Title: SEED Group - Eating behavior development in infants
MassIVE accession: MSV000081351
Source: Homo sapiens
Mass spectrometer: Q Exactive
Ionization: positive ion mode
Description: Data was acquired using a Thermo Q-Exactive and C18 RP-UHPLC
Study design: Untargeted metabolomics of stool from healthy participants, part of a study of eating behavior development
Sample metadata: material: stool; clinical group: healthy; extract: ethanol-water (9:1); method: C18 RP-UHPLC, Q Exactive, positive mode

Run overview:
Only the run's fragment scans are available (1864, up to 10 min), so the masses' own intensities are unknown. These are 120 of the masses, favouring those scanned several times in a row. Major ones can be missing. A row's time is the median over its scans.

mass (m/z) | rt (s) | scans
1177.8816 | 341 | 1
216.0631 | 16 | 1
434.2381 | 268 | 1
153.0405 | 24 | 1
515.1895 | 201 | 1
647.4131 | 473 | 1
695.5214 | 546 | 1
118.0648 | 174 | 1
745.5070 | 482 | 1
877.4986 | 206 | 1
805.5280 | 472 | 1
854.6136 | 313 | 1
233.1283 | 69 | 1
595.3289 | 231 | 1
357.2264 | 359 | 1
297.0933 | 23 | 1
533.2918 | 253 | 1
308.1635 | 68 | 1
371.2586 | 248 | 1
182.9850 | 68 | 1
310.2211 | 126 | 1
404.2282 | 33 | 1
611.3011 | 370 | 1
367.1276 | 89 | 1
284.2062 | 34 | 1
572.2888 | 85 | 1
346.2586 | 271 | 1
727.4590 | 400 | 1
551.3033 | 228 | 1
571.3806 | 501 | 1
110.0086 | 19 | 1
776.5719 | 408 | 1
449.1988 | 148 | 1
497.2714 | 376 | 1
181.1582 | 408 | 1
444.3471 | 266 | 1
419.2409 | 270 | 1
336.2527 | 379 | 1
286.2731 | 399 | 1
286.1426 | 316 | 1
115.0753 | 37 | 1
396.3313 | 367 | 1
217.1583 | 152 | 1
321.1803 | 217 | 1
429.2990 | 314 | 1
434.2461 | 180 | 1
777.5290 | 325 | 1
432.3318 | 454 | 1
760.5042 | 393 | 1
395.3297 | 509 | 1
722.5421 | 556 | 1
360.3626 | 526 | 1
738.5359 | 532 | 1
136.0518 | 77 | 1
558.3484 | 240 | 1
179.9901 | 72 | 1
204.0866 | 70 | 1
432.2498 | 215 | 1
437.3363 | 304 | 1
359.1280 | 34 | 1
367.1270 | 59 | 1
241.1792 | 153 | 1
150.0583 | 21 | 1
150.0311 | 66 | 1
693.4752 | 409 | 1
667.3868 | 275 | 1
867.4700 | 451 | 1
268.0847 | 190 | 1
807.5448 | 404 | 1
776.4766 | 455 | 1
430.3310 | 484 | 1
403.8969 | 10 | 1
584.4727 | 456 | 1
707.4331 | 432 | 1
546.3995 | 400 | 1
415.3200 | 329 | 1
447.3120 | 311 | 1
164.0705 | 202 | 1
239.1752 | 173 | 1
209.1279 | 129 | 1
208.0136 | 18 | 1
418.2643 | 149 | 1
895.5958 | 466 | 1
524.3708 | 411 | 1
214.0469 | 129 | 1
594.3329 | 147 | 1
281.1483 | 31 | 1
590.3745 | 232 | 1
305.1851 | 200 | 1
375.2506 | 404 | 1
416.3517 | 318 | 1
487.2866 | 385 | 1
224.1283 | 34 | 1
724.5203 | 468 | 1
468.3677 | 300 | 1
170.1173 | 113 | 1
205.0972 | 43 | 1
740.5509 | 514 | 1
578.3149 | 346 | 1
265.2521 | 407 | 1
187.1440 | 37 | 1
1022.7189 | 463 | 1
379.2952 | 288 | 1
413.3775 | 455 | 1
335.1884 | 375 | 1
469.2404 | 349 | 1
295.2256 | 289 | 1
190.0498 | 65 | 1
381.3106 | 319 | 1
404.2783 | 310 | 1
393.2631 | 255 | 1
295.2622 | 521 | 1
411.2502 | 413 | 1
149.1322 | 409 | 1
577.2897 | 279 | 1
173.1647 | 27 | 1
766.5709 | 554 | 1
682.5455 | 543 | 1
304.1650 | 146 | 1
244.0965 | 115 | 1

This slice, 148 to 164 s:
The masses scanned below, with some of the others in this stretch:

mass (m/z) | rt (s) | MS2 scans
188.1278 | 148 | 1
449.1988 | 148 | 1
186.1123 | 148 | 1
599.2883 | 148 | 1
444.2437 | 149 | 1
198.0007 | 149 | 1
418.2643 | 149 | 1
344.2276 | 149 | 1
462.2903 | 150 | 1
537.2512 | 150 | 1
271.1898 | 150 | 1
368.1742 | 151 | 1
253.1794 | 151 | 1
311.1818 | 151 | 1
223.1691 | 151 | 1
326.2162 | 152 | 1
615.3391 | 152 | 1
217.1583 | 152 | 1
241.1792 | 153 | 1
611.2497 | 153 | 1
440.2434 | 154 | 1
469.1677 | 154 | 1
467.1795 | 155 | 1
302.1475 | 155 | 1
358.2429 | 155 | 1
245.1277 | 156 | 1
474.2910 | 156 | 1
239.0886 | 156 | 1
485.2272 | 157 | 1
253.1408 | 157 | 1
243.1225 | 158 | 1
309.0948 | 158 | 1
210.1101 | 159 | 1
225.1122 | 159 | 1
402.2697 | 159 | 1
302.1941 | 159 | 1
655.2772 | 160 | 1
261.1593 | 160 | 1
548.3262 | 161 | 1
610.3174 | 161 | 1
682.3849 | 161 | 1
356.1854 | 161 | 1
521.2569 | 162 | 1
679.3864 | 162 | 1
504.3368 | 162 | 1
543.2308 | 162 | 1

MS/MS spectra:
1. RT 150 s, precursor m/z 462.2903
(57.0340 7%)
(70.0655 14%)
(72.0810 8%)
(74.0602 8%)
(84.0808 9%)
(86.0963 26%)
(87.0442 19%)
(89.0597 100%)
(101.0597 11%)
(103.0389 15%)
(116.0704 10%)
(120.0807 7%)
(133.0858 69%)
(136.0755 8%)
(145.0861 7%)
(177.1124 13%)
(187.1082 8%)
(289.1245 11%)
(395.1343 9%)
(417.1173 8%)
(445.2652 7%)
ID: The ion is C19H44NO11+. Estimated probability 0.99.
Peak assignments:
  445.2652 C19H41O11+ (NH3 lost)
  177.1124 C8H17O4+
  145.0861 C7H13O3+
  133.0858 C6H13O3+
  103.0389 C4H7O3+
  101.0597 C5H9O2+
  89.0597 C4H9O2+
  87.0442 C4H7O2+
  57.0340 C3H5O+

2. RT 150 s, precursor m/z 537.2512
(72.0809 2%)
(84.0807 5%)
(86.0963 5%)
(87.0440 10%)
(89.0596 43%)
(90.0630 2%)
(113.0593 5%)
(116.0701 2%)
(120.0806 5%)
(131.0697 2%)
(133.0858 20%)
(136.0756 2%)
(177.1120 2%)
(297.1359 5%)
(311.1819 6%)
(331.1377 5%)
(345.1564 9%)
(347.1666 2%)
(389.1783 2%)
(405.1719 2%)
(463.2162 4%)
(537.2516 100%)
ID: By mass alone: 136.0756 C8H10NO+, 120.0806 C8H10N+, 89.0596 C4H9O2+, 87.0440 C4H7O2+, 86.0963 C5H12N+, 84.0807 C5H10N+. Often a marker: 89.0596 (polyethylene glycol unit); isomers are possible. No confident formula. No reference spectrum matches.

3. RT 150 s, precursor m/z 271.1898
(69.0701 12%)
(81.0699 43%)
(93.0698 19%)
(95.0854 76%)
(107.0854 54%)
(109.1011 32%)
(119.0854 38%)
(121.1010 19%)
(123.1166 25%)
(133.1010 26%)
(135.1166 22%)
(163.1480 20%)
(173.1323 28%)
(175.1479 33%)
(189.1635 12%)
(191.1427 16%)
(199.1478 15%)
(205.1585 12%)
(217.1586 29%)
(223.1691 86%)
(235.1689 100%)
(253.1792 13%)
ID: Ion C15H27O4+, likely [M+H]+ of C15H26O4; structure open. Estimated probability 0.91.
Peak assignments:
  253.1792 C15H25O3+ (H2O lost)
  235.1689 C15H23O2+ (2 H2O lost)
  223.1691 C14H23O2+ (CH4O2 lost)
  217.1586 C15H21O+ (3 H2O lost)
  205.1585 C14H21O+
  199.1478 C15H19+
  191.1427 C13H19O+
  189.1635 C14H21+
  175.1479 C13H19+
  173.1323 C13H17+
  163.1480 C12H19+ (C3H8O4 lost)
  135.1166 C10H15+ (C5H12O4 lost)
  133.1010 C10H13+
  123.1166 C9H15+ (C6H12O4 lost)
  121.1010 C9H13+ (C6H14O4 lost)
  119.0854 C9H11+
  109.1011 C8H13+ (C7H14O4 lost)
  107.0854 C8H11+ (C7H16O4 lost)
  95.0854 C7H11+ (C8H16O4 lost)
  93.0698 C7H9+ (C8H18O4 lost)
  81.0699 C6H9+ (C9H18O4 lost)
  69.0701 C5H9+
Candidates for C15H26O4 [M+H]+, with the chance of each:
  CC1CCC2C(C)(C)CC(C)(CO)C2(O)C1C(=O)O 0.05
  CC1(CO)C(O)CCC2(C)C1CCCC21OCCO1 0.05
  other 0.90

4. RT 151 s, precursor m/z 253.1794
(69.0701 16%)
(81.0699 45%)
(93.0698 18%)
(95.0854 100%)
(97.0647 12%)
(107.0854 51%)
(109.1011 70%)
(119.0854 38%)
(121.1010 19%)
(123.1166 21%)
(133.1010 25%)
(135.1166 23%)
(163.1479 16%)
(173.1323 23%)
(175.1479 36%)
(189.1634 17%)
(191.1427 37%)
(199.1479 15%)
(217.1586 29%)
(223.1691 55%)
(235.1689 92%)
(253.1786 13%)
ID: Elutes with scan 3, and the two masses fit one molecule, C15H26O4, as [M+H]+ there and [M+H-H2O]+ here. The ion is then C15H25O3+.
Peak assignments:
  253.1786 C15H25O3+ (precursor)
  235.1689 C15H23O2+ (H2O lost)
  223.1691 C14H23O2+ (CH2O lost)
  217.1586 C15H21O+ (2 H2O lost)
  199.1479 C15H19+ (3 H2O lost)
  191.1427 C13H19O+ (C2H6O2 lost)
  189.1634 C14H21+ (CH2O2 + H2O lost)
  175.1479 C13H19+ (C2H6O3 lost)
  173.1323 C13H17+
  163.1479 C12H19+ (C3H6O3 lost)
  135.1166 C10H15+ (C5H10O3 lost)
  133.1010 C10H13+ (C5H12O3 lost)
  123.1166 C9H15+ (C6H10O3 lost)
  121.1010 C9H13+ (C6H12O3 lost)
  119.0854 C9H11+ (C6H14O3 lost)
  109.1011 C8H13+ (C7H12O3 lost)
  107.0854 C8H11+ (C7H14O3 lost)
  97.0647 C6H9O+ (C9H16O2 lost)
  95.0854 C7H11+ (C8H14O3 lost)
  93.0698 C7H9+ (C8H16O3 lost)
  81.0699 C6H9+ (C9H16O3 lost)
  69.0701 C5H9+ (C10H16O3 lost)

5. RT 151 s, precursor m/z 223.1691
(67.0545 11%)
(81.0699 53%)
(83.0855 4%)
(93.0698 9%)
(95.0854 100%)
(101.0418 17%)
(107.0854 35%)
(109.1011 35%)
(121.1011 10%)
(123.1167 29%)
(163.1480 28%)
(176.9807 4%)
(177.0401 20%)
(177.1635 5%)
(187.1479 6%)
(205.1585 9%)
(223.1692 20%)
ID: The ion is C14H23O2+. Estimated probability 1.00.
Peak assignments:
  223.1692 C14H23O2+ (precursor)
  205.1585 C14H21O+ (H2O lost)
  187.1479 C14H19+ (2 H2O lost)
  177.1635 C13H21+ (CH2O2 lost)
  163.1480 C12H19+ (C2H4O2 lost)
  123.1167 C9H15+ (C5H8O2 lost)
  121.1011 C9H13+ (C5H10O2 lost)
  109.1011 C8H13+ (C6H10O2 lost)
  107.0854 C8H11+ (C6H12O2 lost)
  95.0854 C7H11+ (C7H12O2 lost)
  93.0698 C7H9+ (C7H14O2 lost)
  83.0855 C6H11+ (C8H12O2 lost)
  81.0699 C6H9+ (C8H14O2 lost)
  67.0545 C5H7+ (C9H16O2 lost)

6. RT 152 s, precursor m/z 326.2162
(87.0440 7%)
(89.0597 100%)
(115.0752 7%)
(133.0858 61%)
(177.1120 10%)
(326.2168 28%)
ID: Ion C14H32NO7+, likely [M+NH4]+ of C14H28O7; structure open. Estimated probability 0.93.
Peak assignments:
  326.2168 C14H32NO7+ (precursor)
  177.1120 C8H17O4+ (C6H15NO3 lost)
  133.0858 C6H13O3+ (C8H19NO4 lost)
  115.0752 C6H11O2+
  89.0597 C4H9O2+
  87.0440 C4H7O2+
Candidates, with the chance of each:
  21-Crown-7, C1COCCOCCOCCOCCOCCOCCO1 as [M+NH4]+ 0.45
  C=COCCOCCOCCOCCOCCOCCO as [M+NH4]+ 0.12
  2-methyl-1,3,6,9,12,15,18-heptaoxacycloicosane, CC1OCCOCCOCCOCCOCCOCCO1 as [M+NH4]+ 0.07
  NCCOCCOCCOCCOCCOCCOCCO as [M+H]+ 0.03
  other 0.33

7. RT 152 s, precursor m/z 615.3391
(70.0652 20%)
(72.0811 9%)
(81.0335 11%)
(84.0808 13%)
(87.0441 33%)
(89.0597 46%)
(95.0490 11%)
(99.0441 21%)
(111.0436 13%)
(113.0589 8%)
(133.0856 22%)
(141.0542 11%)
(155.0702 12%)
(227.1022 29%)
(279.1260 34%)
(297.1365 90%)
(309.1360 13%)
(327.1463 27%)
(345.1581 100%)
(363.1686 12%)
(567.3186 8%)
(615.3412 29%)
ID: By mass alone: 155.0702 C8H11O3+, 99.0441 C5H7O2+, 95.0490 C6H7O+, 89.0597 C4H9O2+, 87.0441 C4H7O2+, 84.0808 C5H10N+, 81.0335 C5H5O+, 72.0811 C4H10N+, 70.0652 C4H8N+. Often a marker: 89.0597 (polyethylene glycol unit), 70.0652 (proline immonium); isomers are possible. No confident formula. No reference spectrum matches.

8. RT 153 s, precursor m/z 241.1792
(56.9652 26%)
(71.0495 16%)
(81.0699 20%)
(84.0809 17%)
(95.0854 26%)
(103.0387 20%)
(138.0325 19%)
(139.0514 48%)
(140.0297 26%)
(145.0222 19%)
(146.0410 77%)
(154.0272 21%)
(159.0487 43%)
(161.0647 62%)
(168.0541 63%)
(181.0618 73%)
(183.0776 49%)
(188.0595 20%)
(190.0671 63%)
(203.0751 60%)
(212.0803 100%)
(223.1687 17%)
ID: Neutral losses: H2O to 223.1687. By mass alone: 103.0387 C4H7O3+, 95.0854 C7H11+, 81.0699 C6H9+, 71.0495 C4H7O+. No confident formula. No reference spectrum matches.

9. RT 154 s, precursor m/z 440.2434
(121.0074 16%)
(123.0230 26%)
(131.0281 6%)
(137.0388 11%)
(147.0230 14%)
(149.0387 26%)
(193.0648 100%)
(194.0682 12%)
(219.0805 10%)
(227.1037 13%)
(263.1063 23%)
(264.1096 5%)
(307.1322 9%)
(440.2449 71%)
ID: Best ion formula, uncertain: C17H39NNaO10+. This ion alone may not settle the call.

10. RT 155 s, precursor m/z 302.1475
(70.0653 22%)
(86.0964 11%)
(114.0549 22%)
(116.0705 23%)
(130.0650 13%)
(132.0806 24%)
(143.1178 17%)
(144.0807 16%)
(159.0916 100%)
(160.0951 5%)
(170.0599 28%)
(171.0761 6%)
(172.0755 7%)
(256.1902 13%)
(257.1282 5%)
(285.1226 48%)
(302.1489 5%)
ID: [M+H]+ of C16H19N3O3: trp-pro, NC(Cc1c[nH]c2ccccc12)C(=O)N1CCCC1C(=O)O, or an isomer much like it. Estimated probability 0.92. Class: Carboxylic acids and derivatives.
Peak assignments:
  302.1489 C16H20N3O3+ (precursor)
  285.1226 C16H17N2O3+ (NH3 lost)
  257.1282 C15H17N2O2+ (CH3NO lost)
  172.0755 C11H10NO+ (C5H10N2O2 lost)
  171.0761 C7H11N2O3+ (C9H9N lost)
  170.0599 C11H8NO+ (C5H12N2O2 lost)
  159.0916 C10H11N2+ (C6H9NO3 lost)
  144.0807 C10H10N+ (C6H10N2O3 lost)
  143.1178 C7H15N2O+ (C9H5NO2 lost)
  132.0806 C9H10N+ (C7H10N2O3 lost)
  130.0650 C9H8N+ (C7H12N2O3 lost)
  116.0705 C5H10NO2+ (C11H10N2O lost)
  114.0549 C5H8NO2+ (C11H12N2O lost)
  86.0964 C5H12N+
  70.0653 C4H8N+

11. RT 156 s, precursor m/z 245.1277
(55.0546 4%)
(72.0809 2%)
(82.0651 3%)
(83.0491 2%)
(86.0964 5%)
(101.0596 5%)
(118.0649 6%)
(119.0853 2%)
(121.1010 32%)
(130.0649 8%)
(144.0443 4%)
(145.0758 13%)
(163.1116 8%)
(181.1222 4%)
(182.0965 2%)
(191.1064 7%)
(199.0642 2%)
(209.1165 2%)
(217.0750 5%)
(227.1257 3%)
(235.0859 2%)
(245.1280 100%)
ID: The ion is C14H17N2O2+. Estimated probability 1.00.
Peak assignments:
  245.1280 C14H17N2O2+ (precursor)
  191.1064 C12H15O2+ (C2H2N2 lost)
  182.0965 C13H12N+ (CH5NO2 lost)
  163.1116 C11H15O+ (C3H2N2O lost)
  145.0758 C9H9N2+ (C5H8O2 lost)
  144.0443 C9H6NO+ (C5H11NO lost)
  130.0649 C9H8N+ (C5H9NO2 lost)
  121.1010 C9H13+ (C5H4N2O2 lost)
  119.0853 C9H11+ (C5H6N2O2 lost)
  118.0649 C8H8N+ (C6H9NO2 lost)
  101.0596 C5H9O2+ (C9H8N2 lost)
  86.0964 C5H12N+ (C9H5NO2 lost)
  83.0491 C5H7O+ (C9H10N2O lost)
  82.0651 C5H8N+ (C9H9NO2 lost)
  72.0809 C4H10N+ (C10H7NO2 lost)
  55.0546 C4H7+ (C10H10N2O2 lost)

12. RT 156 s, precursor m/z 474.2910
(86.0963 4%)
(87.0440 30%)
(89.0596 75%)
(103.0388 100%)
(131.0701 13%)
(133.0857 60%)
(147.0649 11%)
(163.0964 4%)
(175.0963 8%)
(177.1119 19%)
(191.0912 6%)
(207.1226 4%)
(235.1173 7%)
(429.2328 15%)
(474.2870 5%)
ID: Ion C20H44NO11+, likely [M+NH4]+ of C20H40O11; structure open. Estimated probability 0.98.
Peak assignments:
  474.2870 C20H44NO11+ (precursor)
  429.2328 C18H37O11+ (C2H7N lost)
  235.1173 C10H19O6+
  207.1226 C9H19O5+
  191.0912 C8H15O5+
  177.1119 C8H17O4+
  175.0963 C8H15O4+
  163.0964 C7H15O4+
  147.0649 C6H11O4+
  133.0857 C6H13O3+
  131.0701 C6H11O3+
  103.0388 C4H7O3+
  89.0596 C4H9O2+
  87.0440 C4H7O2+
Candidates for C20H40O11 [M+NH4]+, with the chance of each:
  CCOC(=O)COCCOCCOCCOCCOCCOCCOCCOCCO (in silico) 0.19
  other 0.81

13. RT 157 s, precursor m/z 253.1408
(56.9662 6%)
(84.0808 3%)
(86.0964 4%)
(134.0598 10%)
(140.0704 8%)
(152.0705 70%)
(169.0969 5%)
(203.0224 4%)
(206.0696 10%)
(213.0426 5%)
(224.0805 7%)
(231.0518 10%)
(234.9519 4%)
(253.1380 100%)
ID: By mass alone: 86.0964 C5H12N+. No confident formula. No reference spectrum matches.

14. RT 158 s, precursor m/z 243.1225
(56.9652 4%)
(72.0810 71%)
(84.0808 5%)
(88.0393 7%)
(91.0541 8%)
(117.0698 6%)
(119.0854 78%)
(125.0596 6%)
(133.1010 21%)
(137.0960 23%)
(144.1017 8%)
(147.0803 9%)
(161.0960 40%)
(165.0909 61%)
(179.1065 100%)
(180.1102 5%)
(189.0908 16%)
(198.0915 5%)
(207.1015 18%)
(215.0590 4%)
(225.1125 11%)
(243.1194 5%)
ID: Ion C12H19O5+, likely [M+H]+ of C12H18O5; structure open. Estimated probability 0.87.
Peak assignments:
  225.1125 C12H17O4+ (H2O lost)
  207.1015 C12H15O3+ (2 H2O lost)
  189.0908 C12H13O2+ (3 H2O lost)
  179.1065 C11H15O2+ (CH2O2 + H2O lost)
  165.0909 C10H13O2+ (C2H6O3 lost)
  161.0960 C11H13O+
  147.0803 C10H11O+
  137.0960 C9H13O+ (C3H6O4 lost)
  133.1010 C10H13+ (C2H6O5 lost)
  125.0596 C7H9O2+ (C5H10O3 lost)
  119.0854 C9H11+ (C3H8O5 lost)
  117.0698 C9H9+
  91.0541 C7H7+ (C5H12O5 lost)

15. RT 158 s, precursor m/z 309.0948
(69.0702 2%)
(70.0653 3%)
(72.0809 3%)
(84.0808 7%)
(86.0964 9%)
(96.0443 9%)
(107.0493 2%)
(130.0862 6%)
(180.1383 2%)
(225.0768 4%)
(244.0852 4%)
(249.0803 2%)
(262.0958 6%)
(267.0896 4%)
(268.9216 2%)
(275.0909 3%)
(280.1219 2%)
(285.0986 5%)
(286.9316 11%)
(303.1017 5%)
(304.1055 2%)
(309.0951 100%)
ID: Best ion formula, uncertain: C14H14N4NaO3+. This ion alone may not settle the call.

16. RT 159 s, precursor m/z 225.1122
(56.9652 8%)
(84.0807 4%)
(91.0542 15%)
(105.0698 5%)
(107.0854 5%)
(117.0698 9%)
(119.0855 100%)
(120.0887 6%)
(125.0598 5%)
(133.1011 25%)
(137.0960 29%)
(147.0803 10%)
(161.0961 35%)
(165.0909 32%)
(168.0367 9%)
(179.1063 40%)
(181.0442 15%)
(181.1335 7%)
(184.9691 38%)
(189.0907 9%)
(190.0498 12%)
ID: Comes out with scan 14, and the two masses fit one molecule, C12H18O5, as [M+H]+ there and [M+H-H2O]+ here. That would make the ion C12H17O4+.
Peak assignments:
  189.0907 C12H13O2+ (2 H2O lost)
  179.1063 C11H15O2+ (CH2O2 lost)
  165.0909 C10H13O2+ (C2H4O2 lost)
  161.0961 C11H13O+ (CH2O2 + H2O lost)
  147.0803 C10H11O+ (C2H6O3 lost)
  137.0960 C9H13O+ (C3H4O3 lost)
  133.1011 C10H13+ (C2H4O4 lost)
  125.0598 C7H9O2+ (C5H8O2 lost)
  119.0855 C9H11+ (C3H6O4 lost)
  117.0698 C9H9+ (C3H8O4 lost)
  107.0854 C8H11+ (C4H6O4 lost)
  105.0698 C8H9+ (C4H8O4 lost)
  91.0542 C7H7+ (C5H10O4 lost)

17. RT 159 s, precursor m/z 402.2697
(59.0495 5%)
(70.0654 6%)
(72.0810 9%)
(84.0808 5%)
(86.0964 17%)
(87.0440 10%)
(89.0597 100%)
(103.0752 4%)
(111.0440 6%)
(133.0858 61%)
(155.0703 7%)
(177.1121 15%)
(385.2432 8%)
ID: Ion C17H40NO9+, likely [M+NH4]+ of C17H36O9; structure open. Estimated probability 0.93. Class: Organooxygen compounds.
Peak assignments:
  385.2432 C17H37O9+ (NH3 lost)
  177.1121 C8H17O4+
  155.0703 C8H11O3+
  133.0858 C6H13O3+
  111.0440 C6H7O2+
  103.0752 C5H11O2+
  89.0597 C4H9O2+
  87.0440 C4H7O2+
  59.0495 C3H7O+
Candidates for C17H36O9 [M+NH4]+, with the chance of each:
  COCCOCCOCCOCCOCCOCCOCCOCCO 0.23
  OCCOCCOCCOCCCOCCOCCOCCOCCO (in silico) 0.06
  OCCOCCOCCCOCCOCCOCCOCCOCCO (in silico) 0.03
  other 0.68

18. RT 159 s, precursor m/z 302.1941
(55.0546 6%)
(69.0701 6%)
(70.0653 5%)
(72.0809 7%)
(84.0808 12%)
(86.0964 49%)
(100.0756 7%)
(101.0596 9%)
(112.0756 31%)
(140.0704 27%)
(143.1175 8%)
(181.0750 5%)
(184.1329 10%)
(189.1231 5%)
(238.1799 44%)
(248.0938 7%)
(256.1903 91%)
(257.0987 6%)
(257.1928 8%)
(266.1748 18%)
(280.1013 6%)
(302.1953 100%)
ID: Best ion formula, uncertain: C15H28NO5+. A better scan would help confirm this. Estimated probability 0.69.
Peak assignments:
  302.1953 C15H28NO5+ (precursor)
  266.1748 C15H24NO3+ (2 H2O lost)
  256.1903 C14H26NO3+ (CH2O2 lost)
  238.1799 C14H24NO2+ (CH2O2 + H2O lost)
  184.1329 C10H18NO2+ (C5H10O3 lost)
  140.0704 C7H10NO2+ (C8H18O3 lost)
  112.0756 C6H10NO+ (C9H18O4 lost)
  101.0596 C5H9O2+
  100.0756 C5H10NO+
  86.0964 C5H12N+
  84.0808 C5H10N+
  72.0809 C4H10N+
  70.0653 C4H8N+
  69.0701 C5H9+
  55.0546 C4H7+

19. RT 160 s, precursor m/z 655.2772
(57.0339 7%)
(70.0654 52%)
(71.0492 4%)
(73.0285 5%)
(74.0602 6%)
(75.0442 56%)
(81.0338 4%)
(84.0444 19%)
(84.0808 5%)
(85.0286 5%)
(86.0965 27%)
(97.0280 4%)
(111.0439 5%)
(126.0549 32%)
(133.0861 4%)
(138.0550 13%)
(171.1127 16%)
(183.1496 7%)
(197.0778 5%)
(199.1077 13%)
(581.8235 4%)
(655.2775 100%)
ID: By mass alone: 138.0550 C7H8NO2+, 133.0861 C6H13O3+, 126.0549 C6H8NO2+, 86.0965 C5H12N+, 85.0286 C4H5O2+, 84.0808 C5H10N+, 84.0444 C4H6NO+, 81.0338 C5H5O+, 75.0442 C3H7O2+, 74.0602 C3H8NO+, 73.0285 C3H5O2+, 71.0492 C4H7O+, 70.0654 C4H8N+, 57.0339 C3H5O+. Often a marker: 86.0965 (leucine or isoleucine immonium), 84.0444 (glutamate or glutamine fragment), 70.0654 (proline immonium); isomers are possible. No confident formula. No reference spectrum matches.

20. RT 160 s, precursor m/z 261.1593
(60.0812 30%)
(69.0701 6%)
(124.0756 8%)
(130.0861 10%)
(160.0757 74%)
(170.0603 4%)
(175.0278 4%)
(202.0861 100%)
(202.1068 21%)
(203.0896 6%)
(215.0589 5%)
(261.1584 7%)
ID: [M]+ of C15H21N2O2; best candidate, uncertain: COC(=O)C(Cc1c[nH]c2ccccc12)[N+](C)(C)C. Estimated probability 0.69.
Peak assignments:
  261.1584 C15H21N2O2+ (precursor)
  202.0861 C12H12NO2+ (C3H9N lost)
  160.0757 C10H10NO+ (C5H11NO lost)
  130.0861 C6H12NO2+ (C9H9N lost)
  124.0756 C7H10NO+ (C8H11NO lost)
  69.0701 C5H9+ (C10H12N2O2 lost)
  60.0812 C3H10N+
Candidates for C15H21N2O2 [M]+, with the chance of each:
  COC(=O)C(Cc1c[nH]c2ccccc12)[N+](C)(C)C 0.69
  other 0.31

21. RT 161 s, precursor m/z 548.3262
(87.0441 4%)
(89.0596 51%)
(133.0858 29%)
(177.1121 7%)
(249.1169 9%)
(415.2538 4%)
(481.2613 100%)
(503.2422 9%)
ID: Best ion formula, uncertain: C23H50NO13+.

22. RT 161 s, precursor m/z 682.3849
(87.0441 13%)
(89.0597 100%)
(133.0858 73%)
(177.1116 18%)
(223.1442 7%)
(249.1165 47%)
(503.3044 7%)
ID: Ion C28H60NO17+, likely [M+NH4]+ of C28H56O17; structure open. Estimated probability 0.91.
Peak assignments:
  503.3044 C22H47O12+ (C6H13NO5 lost)
  177.1116 C8H17O4+
  133.0858 C6H13O3+
  89.0597 C4H9O2+
  87.0441 C4H7O2+
Candidates for C28H56O17 [M+NH4]+, with the chance of each:
  OCCOCCOCCOCCOCCOCCOCCOCCOCCOCCOCCOC1OC(CO)C(O)C(O)C1O (in silico) 0.16
  other 0.84

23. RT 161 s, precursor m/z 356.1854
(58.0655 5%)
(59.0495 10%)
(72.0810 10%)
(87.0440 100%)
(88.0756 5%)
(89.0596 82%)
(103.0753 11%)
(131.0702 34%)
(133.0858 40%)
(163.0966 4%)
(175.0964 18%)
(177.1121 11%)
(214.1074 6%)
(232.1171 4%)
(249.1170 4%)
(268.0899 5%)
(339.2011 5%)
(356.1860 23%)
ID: Best ion formula, uncertain: C21H26NO4+. Estimated probability 0.85.
Peak assignments:
  356.1860 C21H26NO4+ (precursor)
  214.1074 C10H16NO4+ (C11H10 lost)
  175.0964 C8H15O4+ (C13H11N lost)
  163.0966 C7H15O4+ (C14H11N lost)
  131.0702 C6H11O3+
  103.0753 C5H11O2+
  88.0756 C4H10NO+
  87.0440 C4H7O2+
  72.0810 C4H10N+
  59.0495 C3H7O+
  58.0655 C3H8N+

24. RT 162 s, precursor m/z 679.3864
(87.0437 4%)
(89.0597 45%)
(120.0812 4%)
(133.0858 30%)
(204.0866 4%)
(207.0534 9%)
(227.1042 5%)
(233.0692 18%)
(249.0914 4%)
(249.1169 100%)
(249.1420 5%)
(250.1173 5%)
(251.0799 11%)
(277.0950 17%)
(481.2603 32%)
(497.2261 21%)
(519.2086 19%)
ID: Best ion formula, uncertain: C28H59N2O16+. A better scan would help confirm this.

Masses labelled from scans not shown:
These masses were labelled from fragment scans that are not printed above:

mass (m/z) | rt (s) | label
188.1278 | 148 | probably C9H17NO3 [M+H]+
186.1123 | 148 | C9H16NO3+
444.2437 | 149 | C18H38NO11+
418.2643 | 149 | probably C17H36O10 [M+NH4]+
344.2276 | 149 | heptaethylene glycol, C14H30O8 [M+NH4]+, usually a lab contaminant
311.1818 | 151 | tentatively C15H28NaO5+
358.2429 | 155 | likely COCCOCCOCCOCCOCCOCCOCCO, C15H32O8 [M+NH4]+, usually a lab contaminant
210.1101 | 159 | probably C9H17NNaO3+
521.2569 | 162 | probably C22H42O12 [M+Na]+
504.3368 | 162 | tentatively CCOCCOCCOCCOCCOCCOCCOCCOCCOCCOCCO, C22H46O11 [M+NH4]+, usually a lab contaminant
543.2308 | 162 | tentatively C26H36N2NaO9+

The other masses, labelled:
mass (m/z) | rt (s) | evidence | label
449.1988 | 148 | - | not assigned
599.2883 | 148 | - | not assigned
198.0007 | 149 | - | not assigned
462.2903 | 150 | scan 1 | C19H44NO11+
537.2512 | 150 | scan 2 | not assigned
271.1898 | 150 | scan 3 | probably C15H26O4 [M+H]+
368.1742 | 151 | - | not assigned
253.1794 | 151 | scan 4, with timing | probably [M+H-H2O]+ of the molecule that gives 271.1898 (C15H26O4)
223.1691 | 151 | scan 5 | C14H23O2+
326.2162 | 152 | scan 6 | probably C14H28O7 [M+NH4]+
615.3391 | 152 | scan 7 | not assigned
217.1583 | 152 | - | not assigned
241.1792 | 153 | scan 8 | not assigned
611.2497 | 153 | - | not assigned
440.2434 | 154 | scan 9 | tentatively C17H39NNaO10+
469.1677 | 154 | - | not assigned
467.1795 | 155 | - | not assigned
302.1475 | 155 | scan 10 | trp-pro or an isomer, C16H19N3O3 [M+H]+
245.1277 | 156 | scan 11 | C14H17N2O2+
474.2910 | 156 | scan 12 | probably C20H40O11 [M+NH4]+
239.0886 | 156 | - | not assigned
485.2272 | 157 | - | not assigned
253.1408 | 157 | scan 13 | not assigned
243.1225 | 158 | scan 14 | probably C12H18O5 [M+H]+
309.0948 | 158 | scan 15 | tentatively C14H14N4NaO3+
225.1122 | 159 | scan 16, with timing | probably [M+H-H2O]+ of the molecule that gives 243.1225 (C12H18O5)
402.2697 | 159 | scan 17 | probably C17H36O9 [M+NH4]+, in a PEG-type series, so probably a contaminant
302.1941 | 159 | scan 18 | tentatively C15H28NO5+
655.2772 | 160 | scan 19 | not assigned
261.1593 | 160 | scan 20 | tentatively COC(=O)C(Cc1c[nH]c2ccccc12)[N+](C)(C)C, C15H21N2O2 [M]+
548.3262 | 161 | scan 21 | tentatively C23H50NO13+
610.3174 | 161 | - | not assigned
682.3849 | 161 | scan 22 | probably C28H56O17 [M+NH4]+
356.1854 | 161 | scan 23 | tentatively C21H26NO4+
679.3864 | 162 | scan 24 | tentatively C28H59N2O16+

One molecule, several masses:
- At 150 s, 2 masses probably come from one molecule, C15H26O4: 271.1898 [M+H]+ and 253.1794 [M+H-H2O]+.
- At 158 s, 2 masses probably come from one molecule, C12H18O5: 243.1225 [M+H]+ and 225.1122 [M+H-H2O]+.